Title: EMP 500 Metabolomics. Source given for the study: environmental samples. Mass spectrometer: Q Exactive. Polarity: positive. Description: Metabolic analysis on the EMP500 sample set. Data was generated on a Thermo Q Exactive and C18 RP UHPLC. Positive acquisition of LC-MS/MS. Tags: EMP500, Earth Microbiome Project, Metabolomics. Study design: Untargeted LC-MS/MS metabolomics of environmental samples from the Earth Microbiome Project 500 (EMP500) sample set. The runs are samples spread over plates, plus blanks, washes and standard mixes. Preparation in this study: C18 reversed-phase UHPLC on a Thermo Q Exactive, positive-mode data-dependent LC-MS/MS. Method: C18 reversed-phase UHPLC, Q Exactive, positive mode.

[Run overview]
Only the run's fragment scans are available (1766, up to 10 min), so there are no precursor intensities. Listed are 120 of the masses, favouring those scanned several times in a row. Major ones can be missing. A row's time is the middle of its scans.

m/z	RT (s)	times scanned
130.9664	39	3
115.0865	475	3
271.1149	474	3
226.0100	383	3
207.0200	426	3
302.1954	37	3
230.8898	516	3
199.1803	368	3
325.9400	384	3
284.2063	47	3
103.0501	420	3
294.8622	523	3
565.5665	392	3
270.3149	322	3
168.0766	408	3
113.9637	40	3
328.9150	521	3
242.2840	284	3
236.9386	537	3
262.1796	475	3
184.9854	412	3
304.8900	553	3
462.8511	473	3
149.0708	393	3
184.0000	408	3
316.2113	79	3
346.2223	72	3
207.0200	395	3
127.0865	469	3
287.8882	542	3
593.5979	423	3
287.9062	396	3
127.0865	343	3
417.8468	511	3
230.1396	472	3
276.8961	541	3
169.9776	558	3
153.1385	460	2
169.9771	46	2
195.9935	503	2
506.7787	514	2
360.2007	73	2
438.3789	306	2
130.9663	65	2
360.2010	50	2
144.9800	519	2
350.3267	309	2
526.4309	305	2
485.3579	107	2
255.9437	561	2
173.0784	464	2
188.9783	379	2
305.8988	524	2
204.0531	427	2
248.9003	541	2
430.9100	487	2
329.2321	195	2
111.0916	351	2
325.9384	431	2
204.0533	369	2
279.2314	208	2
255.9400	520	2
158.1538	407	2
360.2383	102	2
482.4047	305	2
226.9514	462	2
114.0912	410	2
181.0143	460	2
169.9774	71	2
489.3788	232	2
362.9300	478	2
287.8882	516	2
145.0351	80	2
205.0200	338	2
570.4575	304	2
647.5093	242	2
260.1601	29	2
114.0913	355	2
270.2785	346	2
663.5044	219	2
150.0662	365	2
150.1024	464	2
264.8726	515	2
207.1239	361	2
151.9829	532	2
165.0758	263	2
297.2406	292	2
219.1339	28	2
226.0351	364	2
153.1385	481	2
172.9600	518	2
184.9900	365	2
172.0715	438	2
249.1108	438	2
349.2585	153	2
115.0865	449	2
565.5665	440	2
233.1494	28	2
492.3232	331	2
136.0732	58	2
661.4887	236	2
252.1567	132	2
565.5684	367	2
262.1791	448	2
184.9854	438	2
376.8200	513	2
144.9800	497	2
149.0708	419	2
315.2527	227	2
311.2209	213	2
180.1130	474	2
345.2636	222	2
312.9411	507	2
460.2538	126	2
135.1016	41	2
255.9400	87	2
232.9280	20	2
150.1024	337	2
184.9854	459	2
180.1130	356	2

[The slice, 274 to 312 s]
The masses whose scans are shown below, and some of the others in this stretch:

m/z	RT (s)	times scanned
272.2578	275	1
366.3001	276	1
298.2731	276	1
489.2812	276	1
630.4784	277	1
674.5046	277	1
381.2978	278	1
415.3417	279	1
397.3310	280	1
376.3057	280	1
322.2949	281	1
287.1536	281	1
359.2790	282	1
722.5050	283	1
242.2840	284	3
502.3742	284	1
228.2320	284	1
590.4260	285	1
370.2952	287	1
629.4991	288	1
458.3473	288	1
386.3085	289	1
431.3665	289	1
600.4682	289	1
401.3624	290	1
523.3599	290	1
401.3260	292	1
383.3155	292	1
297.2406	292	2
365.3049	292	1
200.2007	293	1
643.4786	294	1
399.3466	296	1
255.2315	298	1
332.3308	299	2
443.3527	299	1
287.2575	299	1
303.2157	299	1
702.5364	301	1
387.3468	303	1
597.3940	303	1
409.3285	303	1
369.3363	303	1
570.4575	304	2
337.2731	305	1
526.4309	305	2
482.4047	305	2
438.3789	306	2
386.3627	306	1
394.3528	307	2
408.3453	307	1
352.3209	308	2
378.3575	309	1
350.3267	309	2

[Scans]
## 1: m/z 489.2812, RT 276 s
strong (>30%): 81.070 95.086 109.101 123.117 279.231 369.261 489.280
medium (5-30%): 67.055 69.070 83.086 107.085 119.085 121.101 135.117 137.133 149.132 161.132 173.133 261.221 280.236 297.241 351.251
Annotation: Best ion formula, uncertain: C26H42NaO7+. Another ion of the same compound would help confirm this.
Peak assignments: 489.280 C26H42NaO7+ precursor; 369.261 C19H38NaO5+ (loss of C7H4O2); 261.221 C18H29O+; 173.133 C13H17+; 161.132 C12H17+; 149.132 C11H17+; 137.133 C10H17+; 135.117 C10H15+; 123.117 C9H15+; 121.101 C9H13+; 119.085 C9H11+; 109.101 C8H13+; 107.085 C8H11+; 95.086 C7H11+; 83.086 C6H11+; 81.070 C6H9+; 69.070 C5H9+; 67.055 C5H7+

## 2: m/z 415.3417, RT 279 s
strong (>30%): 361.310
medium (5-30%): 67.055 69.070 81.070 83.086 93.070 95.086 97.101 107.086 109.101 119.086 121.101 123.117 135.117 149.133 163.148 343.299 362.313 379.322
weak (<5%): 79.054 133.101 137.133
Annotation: Level 3: related to the [M+H]+ ion of 13,14-dihydro Prostaglandin F1-alpha, CCCCCC(O)CCC1C(O)CC(O)C1CCCCCCC(=O)O, with +C4H8 (+56.0626 Da). Likely C24H46O5, observed as [M+H]+. The scaffold is a hypothesis.
Peak assignments: 379.322 C24H43O3+ (loss of 2 H2O); 361.310 C24H41O2+ (loss of 3 H2O); 343.299 C24H39O+; 163.148 C12H19+; 149.133 C11H17+; 137.133 C10H17+; 135.117 C10H15+; 133.101 C10H13+; 123.117 C9H15+; 121.101 C9H13+; 119.086 C9H11+; 109.101 C8H13+; 107.086 C8H11+; 97.101 C7H13+; 95.086 C7H11+; 93.070 C7H9+; 83.086 C6H11+; 81.070 C6H9+; 79.054 C6H7+; 69.070 C5H9+; 67.055 C5H7+

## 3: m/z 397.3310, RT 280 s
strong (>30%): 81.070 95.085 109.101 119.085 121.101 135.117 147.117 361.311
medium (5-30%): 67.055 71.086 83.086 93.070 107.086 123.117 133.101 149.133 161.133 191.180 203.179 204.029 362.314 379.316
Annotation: Elutes with scan 2, and together they fit one molecule, C24H46O5, as [M+H]+ there and [M+H-H2O]+ here. That would make the ion C24H45O4+.
Peak assignments: 361.311 C24H41O2+ (loss of 2 H2O); 203.179 C15H23+; 191.180 C14H23+; 161.133 C12H17+; 149.133 C11H17+; 147.117 C11H15+; 135.117 C10H15+; 133.101 C10H13+; 123.117 C9H15+; 121.101 C9H13+; 119.085 C9H11+; 109.101 C8H13+; 107.086 C8H11+; 95.085 C7H11+; 93.070 C7H9+; 83.086 C6H11+; 81.070 C6H9+; 67.055 C5H7+

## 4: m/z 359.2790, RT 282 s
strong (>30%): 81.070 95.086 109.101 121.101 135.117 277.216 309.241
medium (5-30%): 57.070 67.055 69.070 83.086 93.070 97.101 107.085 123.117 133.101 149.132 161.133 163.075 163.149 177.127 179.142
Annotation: Likely formula C20H38O5 ([M+H]+, ion C20H39O5+).
Peak assignments: 309.241 C19H33O3+; 277.216 C18H29O2+; 179.142 C12H19O+; 177.127 C12H17O+; 163.149 C12H19+; 163.075 C10H11O2+; 161.133 C12H17+; 149.132 C11H17+; 135.117 C10H15+; 133.101 C10H13+; 123.117 C9H15+; 121.101 C9H13+; 109.101 C8H13+; 107.085 C8H11+; 97.101 C7H13+; 95.086 C7H11+; 93.070 C7H9+; 83.086 C6H11+; 81.070 C6H9+; 69.070 C5H9+; 67.055 C5H7+; 57.070 C4H9+

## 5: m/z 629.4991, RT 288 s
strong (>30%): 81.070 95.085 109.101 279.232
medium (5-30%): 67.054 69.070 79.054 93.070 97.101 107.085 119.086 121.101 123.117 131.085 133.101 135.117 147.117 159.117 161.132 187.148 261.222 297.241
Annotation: The ion is C36H69O8+. Class: Fatty Acyls.
Peak assignments: 297.241 C18H33O3+; 279.232 C18H31O2+; 261.222 C18H29O+; 187.148 C14H19+; 161.132 C12H17+; 159.117 C12H15+; 147.117 C11H15+; 135.117 C10H15+; 133.101 C10H13+; 131.085 C10H11+; 123.117 C9H15+; 121.101 C9H13+; 119.086 C9H11+; 109.101 C8H13+; 107.085 C8H11+; 97.101 C7H13+; 95.085 C7H11+; 93.070 C7H9+; 81.070 C6H9+; 79.054 C6H7+; 69.070 C5H9+; 67.054 C5H7+

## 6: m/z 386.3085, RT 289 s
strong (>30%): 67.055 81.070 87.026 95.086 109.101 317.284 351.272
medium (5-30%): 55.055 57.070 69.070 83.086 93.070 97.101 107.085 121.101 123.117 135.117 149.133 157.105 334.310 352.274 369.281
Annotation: The ion is best explained as C22H44NO2S+.
Peak assignments: 369.281 C22H41O2S+ (loss of NH3); 351.272 C22H39OS+ (loss of H2O + NH3); 334.310 C22H40NO+; 317.284 C22H37O+; 157.105 C9H17S+; 149.133 C11H17+; 135.117 C10H15+; 123.117 C9H15+; 121.101 C9H13+; 109.101 C8H13+; 107.085 C8H11+; 97.101 C7H13+; 95.086 C7H11+; 93.070 C7H9+; 87.026 C4H7S+; 83.086 C6H11+; 81.070 C6H9+; 69.070 C5H9+; 67.055 C5H7+; 57.070 C4H9+; 55.055 C4H7+

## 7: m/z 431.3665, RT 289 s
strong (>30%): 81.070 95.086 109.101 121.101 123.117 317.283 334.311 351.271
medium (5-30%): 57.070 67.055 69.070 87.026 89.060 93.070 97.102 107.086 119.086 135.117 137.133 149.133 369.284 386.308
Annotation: Mass differences fit C2H7N to 386.308. Fragments with one fitting formula: 149.133 C11H17+, 137.133 C10H17+, 135.117 C10H15+, 123.117 C9H15+, 121.101 C9H13+, 119.086 C9H11+, 109.101 C8H13+, 107.086 C8H11+, 97.102 C7H13+, 95.086 C7H11+, 93.070 C7H9+, 89.060 C4H9O2+, 81.070 C6H9+, 69.070 C5H9+, 67.055 C5H7+, 57.070 C4H9+. Formula candidates: C24H51N2O2S+, score 0.08.

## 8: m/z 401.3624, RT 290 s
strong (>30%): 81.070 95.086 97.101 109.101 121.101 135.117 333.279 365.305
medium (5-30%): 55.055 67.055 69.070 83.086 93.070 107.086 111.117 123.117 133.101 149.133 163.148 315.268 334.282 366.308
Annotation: Fragments with one fitting formula: 163.148 C12H19+, 149.133 C11H17+, 135.117 C10H15+, 133.101 C10H13+, 123.117 C9H15+, 121.101 C9H13+, 111.117 C8H15+, 109.101 C8H13+, 107.086 C8H11+, 97.101 C7H13+, 95.086 C7H11+, 93.070 C7H9+, 83.086 C6H11+, 81.070 C6H9+, 69.070 C5H9+, 67.055 C5H7+, 55.055 C4H7+.

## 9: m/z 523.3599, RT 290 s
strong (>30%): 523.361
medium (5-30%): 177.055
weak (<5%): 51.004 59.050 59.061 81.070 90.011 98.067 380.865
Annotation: Fragments with one fitting formula: 81.070 C6H9+, 59.061 C2H7N2+, 59.050 C3H7O+.

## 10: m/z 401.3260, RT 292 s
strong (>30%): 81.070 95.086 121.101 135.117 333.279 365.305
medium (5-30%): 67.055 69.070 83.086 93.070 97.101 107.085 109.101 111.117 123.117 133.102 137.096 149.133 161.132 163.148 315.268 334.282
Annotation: Likely formula C23H44O5 ([M+H]+, ion C23H45O5+). Class: Fatty Acyls.
Peak assignments: 365.305 C23H41O3+ (loss of 2 H2O); 333.279 C22H37O2+; 315.268 C22H35O+; 163.148 C12H19+; 161.132 C12H17+; 149.133 C11H17+; 137.096 C9H13O+; 135.117 C10H15+; 133.102 C10H13+; 123.117 C9H15+; 121.101 C9H13+; 111.117 C8H15+; 109.101 C8H13+; 107.085 C8H11+; 97.101 C7H13+; 95.086 C7H11+; 93.070 C7H9+; 83.086 C6H11+; 81.070 C6H9+; 69.070 C5H9+; 67.055 C5H7+

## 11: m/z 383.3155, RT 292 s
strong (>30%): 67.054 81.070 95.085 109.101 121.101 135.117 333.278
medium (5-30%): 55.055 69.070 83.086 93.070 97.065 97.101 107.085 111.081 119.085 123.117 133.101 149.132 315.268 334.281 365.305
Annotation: Appears at about the same time as scan 10, and the two masses fit one molecule, C23H44O5, as [M+H]+ there and [M+H-H2O]+ here. The ion is then C23H43O4+.
Peak assignments: 333.278 C22H37O2+; 149.132 C11H17+; 135.117 C10H15+; 133.101 C10H13+; 123.117 C9H15+; 121.101 C9H13+; 119.085 C9H11+; 111.081 C7H11O+; 109.101 C8H13+; 107.085 C8H11+; 97.101 C7H13+; 97.065 C6H9O+; 95.085 C7H11+; 93.070 C7H9+; 83.086 C6H11+; 81.070 C6H9+; 69.070 C5H9+; 67.054 C5H7+; 55.055 C4H7+

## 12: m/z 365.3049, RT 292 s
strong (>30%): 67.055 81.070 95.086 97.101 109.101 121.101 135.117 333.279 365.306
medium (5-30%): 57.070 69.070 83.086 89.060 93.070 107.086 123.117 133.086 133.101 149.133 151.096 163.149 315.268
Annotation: Elutes with scan 10, and the two masses fit one molecule, C23H44O5, as [M+H]+ there and [M+H-2H2O]+ here. The ion is then C23H41O3+.
Peak assignments: 365.306 C23H41O3+ precursor; 333.279 C22H37O2+ (loss of CH4O); 315.268 C22H35O+; 163.149 C12H19+; 149.133 C11H17+; 135.117 C10H15+; 133.101 C10H13+; 123.117 C9H15+; 121.101 C9H13+; 109.101 C8H13+; 107.086 C8H11+; 97.101 C7H13+; 95.086 C7H11+; 93.070 C7H9+; 83.086 C6H11+; 81.070 C6H9+; 69.070 C5H9+; 67.055 C5H7+; 57.070 C4H9+

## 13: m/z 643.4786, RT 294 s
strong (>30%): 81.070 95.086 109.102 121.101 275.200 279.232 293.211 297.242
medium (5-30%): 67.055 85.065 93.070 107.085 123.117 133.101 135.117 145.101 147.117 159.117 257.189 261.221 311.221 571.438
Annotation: Fragments with one fitting formula: 159.117 C12H15+, 147.117 C11H15+, 145.101 C11H13+, 135.117 C10H15+, 133.101 C10H13+, 123.117 C9H15+, 121.101 C9H13+, 109.102 C8H13+, 107.085 C8H11+, 95.086 C7H11+, 93.070 C7H9+, 81.070 C6H9+, 67.055 C5H7+. Formula candidates: C36H67O9+, score 0.48.

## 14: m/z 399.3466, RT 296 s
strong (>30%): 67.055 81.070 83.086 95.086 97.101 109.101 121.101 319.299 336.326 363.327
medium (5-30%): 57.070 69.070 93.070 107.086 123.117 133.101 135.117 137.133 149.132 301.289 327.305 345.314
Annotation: Level 3: related to FA 18:1;O2, with +C6H12 (+84.0939 Da). That gives C24H46O4 ([M+H]+). Treat the relationship as a lead only.
Peak assignments: 363.327 C24H43O2+ (loss of 2 H2O); 345.314 C24H41O+ (loss of 3 H2O); 327.305 C24H39+; 149.132 C11H17+; 137.133 C10H17+; 135.117 C10H15+; 133.101 C10H13+; 123.117 C9H15+; 121.101 C9H13+; 109.101 C8H13+; 107.086 C8H11+; 97.101 C7H13+; 95.086 C7H11+; 93.070 C7H9+; 83.086 C6H11+; 81.070 C6H9+; 69.070 C5H9+; 67.055 C5H7+; 57.070 C4H9+

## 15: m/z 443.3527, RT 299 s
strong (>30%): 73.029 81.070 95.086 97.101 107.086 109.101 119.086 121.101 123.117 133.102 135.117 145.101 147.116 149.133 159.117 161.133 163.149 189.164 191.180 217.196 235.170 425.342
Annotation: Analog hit: 22-Hydoxy-2-hopen-1-one | CC(C)(O)C1CCC2(C)C1CCC1(C)C2CCC2C3(C)C(=O)C=CC(C)(C)C3CCC21C | [M+H]+ | delta +1.9793 | +O -CH2. Formula C29H46O3, [M+H]+. The formula is firmer than the structure.
Peak assignments: 425.342 C29H45O2+ (loss of H2O); 235.170 C15H23O2+; 217.196 C16H25+; 191.180 C14H23+; 189.164 C14H21+; 163.149 C12H19+; 161.133 C12H17+; 159.117 C12H15+; 149.133 C11H17+; 147.116 C11H15+; 145.101 C11H13+; 135.117 C10H15+; 133.102 C10H13+; 123.117 C9H15+; 121.101 C9H13+; 119.086 C9H11+; 109.101 C8H13+; 107.086 C8H11+; 95.086 C7H11+; 81.070 C6H9+

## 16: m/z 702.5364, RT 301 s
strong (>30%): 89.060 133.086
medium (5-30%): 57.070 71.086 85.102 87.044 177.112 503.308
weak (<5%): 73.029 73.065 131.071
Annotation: Best ion formula, uncertain: C35H76NO12+.
Chance of each structure for C35H72O12 [M+NH4]+: CCCCCCCCCCCCCOCCOCCOCCOCCOCCOCCOCCOCCOCCOCCOCCO: 41%; something else: 59%
Peak assignments: 503.308 C22H47O12+ (loss of C13H29N); 177.112 C8H17O4+; 133.086 C6H13O3+; 89.060 C4H9O2+; 87.044 C4H7O2+; 85.102 C6H13+; 71.086 C5H11+; 57.070 C4H9+

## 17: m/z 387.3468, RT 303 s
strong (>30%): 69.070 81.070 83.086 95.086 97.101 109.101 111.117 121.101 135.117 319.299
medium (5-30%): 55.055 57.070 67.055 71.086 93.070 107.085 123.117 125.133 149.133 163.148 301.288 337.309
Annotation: The ion is C23H47O4+. Another ion of the same compound would help confirm this.
Peak assignments: 337.309 C22H41O2+; 319.299 C22H39O+; 301.288 C22H37+; 163.148 C12H19+; 149.133 C11H17+; 135.117 C10H15+; 125.133 C9H17+; 123.117 C9H15+; 121.101 C9H13+; 111.117 C8H15+; 109.101 C8H13+; 107.085 C8H11+; 97.101 C7H13+; 95.086 C7H11+; 93.070 C7H9+; 83.086 C6H11+; 81.070 C6H9+; 71.086 C5H11+; 69.070 C5H9+; 67.055 C5H7+; 57.070 C4H9+; 55.055 C4H7+

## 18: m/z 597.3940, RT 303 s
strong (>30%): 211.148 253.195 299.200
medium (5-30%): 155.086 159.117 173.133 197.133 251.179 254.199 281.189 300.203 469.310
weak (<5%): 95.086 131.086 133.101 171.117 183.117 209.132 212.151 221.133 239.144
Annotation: The ion is C40H53O4+. Class: Prenol lipids. A better scan would help confirm this.
Peak assignments: 469.310 C33H41O2+ (loss of C7H12O2); 299.200 C20H27O2+; 281.189 C20H25O+; 253.195 C19H25+; 251.179 C19H23+; 211.148 C16H19+; 197.133 C15H17+; 173.133 C13H17+; 171.117 C13H15+; 159.117 C12H15+; 155.086 C12H11+; 133.101 C10H13+

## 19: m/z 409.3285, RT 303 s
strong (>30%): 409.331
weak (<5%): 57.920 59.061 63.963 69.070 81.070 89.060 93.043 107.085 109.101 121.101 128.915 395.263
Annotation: Fragments with one fitting formula: 121.101 C9H13+, 109.101 C8H13+, 107.085 C8H11+, 89.060 C4H9O2+, 81.070 C6H9+, 69.070 C5H9+, 59.061 C2H7N2+. Formula candidates: C21H41N6O2+, score 0.10.

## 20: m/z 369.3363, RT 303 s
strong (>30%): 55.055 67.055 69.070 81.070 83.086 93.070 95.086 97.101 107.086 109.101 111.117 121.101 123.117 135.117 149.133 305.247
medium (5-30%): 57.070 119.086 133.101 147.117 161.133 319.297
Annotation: The ion is C23H45O3+.
Peak assignments: 161.133 C12H17+; 149.133 C11H17+; 147.117 C11H15+; 135.117 C10H15+; 133.101 C10H13+; 123.117 C9H15+; 121.101 C9H13+; 119.086 C9H11+; 111.117 C8H15+; 109.101 C8H13+; 107.086 C8H11+; 97.101 C7H13+; 95.086 C7H11+; 93.070 C7H9+; 83.086 C6H11+; 81.070 C6H9+; 69.070 C5H9+; 67.055 C5H7+; 57.070 C4H9+; 55.055 C4H7+

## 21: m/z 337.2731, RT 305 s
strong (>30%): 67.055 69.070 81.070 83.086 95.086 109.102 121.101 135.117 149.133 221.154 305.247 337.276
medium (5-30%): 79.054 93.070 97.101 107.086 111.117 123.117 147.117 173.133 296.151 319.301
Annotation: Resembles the [M+H-H2O]+ spectrum of FA 18:2;O methyl ester (m/z 293.2475); the precursor differs by +C2H4O. That gives C21H37O3+. The scaffold is a hypothesis.
Peak assignments: 337.276 C21H37O3+ precursor; 305.247 C20H33O2+ (loss of CH4O); 221.154 C14H21O2+ (loss of C7H16O); 173.133 C13H17+; 149.133 C11H17+ (loss of C10H20O3); 147.117 C11H15+ (loss of C10H22O3); 135.117 C10H15+; 123.117 C9H15+; 121.101 C9H13+; 109.102 C8H13+; 107.086 C8H11+; 95.086 C7H11+; 93.070 C7H9+; 83.086 C6H11+; 81.070 C6H9+; 79.054 C6H7+; 69.070 C5H9+; 67.055 C5H7+

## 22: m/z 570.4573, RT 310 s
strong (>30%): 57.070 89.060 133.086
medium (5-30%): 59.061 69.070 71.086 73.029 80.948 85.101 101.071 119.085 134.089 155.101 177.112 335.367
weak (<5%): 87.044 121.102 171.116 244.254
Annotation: [M+NH4]+ of C29H60O9; a weak lead is CCCCCCCCCCCCCOCCOCCOCCOCCOCCOCCOCCOCCO or something close to it.
Peak assignments: 177.112 C8H17O4+; 171.116 C13H15+; 133.086 C6H13O3+; 121.102 C9H13+; 119.085 C9H11+; 89.060 C4H9O2+; 87.044 C4H7O2+; 85.101 C6H13+; 73.029 C3H5O2+; 71.086 C5H11+; 69.070 C5H9+; 57.070 C4H9+

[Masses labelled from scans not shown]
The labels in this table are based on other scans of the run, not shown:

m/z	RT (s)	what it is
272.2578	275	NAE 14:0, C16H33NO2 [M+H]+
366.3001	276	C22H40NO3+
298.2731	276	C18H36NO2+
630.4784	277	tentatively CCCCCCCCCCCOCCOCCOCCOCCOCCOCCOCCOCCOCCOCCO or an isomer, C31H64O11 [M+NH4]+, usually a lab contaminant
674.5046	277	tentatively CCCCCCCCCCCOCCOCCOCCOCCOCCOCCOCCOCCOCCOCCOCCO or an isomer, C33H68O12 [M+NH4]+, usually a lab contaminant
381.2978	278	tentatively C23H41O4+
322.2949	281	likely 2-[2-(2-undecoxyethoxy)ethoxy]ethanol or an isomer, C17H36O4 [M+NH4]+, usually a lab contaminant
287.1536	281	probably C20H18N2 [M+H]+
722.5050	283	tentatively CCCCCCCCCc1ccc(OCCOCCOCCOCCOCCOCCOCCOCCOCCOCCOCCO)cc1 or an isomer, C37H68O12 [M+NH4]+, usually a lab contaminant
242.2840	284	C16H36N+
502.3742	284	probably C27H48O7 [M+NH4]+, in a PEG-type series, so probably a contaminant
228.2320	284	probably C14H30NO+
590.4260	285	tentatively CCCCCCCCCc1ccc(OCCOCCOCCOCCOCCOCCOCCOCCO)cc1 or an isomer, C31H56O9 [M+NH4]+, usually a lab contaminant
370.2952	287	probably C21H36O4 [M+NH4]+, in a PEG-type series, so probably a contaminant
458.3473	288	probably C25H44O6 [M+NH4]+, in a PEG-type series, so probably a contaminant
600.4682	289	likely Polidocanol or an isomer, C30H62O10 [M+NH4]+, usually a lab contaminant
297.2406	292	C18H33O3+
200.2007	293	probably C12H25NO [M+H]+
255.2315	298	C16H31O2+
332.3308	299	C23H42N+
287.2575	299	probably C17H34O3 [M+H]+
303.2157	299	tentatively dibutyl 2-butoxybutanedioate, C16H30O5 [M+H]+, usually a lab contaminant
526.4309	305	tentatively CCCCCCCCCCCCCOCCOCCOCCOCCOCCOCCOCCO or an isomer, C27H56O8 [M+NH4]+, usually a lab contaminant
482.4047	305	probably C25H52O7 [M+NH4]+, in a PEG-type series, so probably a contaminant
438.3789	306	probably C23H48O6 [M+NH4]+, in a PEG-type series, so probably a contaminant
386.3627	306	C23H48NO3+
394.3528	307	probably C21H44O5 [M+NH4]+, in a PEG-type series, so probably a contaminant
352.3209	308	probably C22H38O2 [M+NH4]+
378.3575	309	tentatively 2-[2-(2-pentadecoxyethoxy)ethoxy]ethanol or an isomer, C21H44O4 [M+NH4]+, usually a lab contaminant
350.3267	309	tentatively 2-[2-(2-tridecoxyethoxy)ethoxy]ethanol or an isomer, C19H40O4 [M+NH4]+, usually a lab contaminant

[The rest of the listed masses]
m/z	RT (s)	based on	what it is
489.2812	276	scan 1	tentatively C26H42NaO7+
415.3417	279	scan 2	probably C24H46O5 [M+H]+
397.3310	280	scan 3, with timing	probably [M+H-H2O]+ of the molecule that gives 415.3417 (C24H46O5)
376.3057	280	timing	probably [M+NH4]+ of the molecule that gives 359.2790 (C20H38O5)
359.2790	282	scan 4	probably C20H38O5 [M+H]+
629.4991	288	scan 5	C36H69O8+
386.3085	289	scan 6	C22H44NO2S+
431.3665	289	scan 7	unlabelled
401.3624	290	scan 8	unlabelled
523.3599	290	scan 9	unlabelled
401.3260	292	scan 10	probably C23H44O5 [M+H]+
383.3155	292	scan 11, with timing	probably [M+H-H2O]+ of the molecule that gives 401.3260 (C23H44O5)
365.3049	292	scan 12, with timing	probably [M+H-2H2O]+ of the molecule that gives 401.3260 (C23H44O5)
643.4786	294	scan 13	unlabelled
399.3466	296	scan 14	probably C24H46O4 [M+H]+
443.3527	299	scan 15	probably C29H46O3 [M+H]+
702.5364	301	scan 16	tentatively C35H76NO12+
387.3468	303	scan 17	probably C23H47O4+
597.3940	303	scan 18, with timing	probably C40H53O4+, though it may just be [M+2Na-H]+ of the molecule that gives 570.4575 (tentatively CCCCCCCCCCCCCOCCOCCOCCOCCOCCOCCOCCOCCO or an isomer), usually a lab contaminant
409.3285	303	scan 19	unlabelled
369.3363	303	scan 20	C23H45O3+
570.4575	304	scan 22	tentatively CCCCCCCCCCCCCOCCOCCOCCOCCOCCOCCOCCOCCO or an isomer, C29H60O9 [M+NH4]+, usually a lab contaminant
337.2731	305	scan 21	C21H37O3+
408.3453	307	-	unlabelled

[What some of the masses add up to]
- At 279 s, 2 masses probably come from one molecule, C24H46O5: 415.3417 [M+H]+ and 397.3310 [M+H-H2O]+.
- At 282 s, 2 masses probably come from one molecule, C20H38O5: 359.2790 [M+H]+ and 376.3057 [M+NH4]+.
- At 292 s, 3 masses probably come from one molecule, C23H44O5: 401.3260 [M+H]+, 383.3155 [M+H-H2O]+ and 365.3049 [M+H-2H2O]+.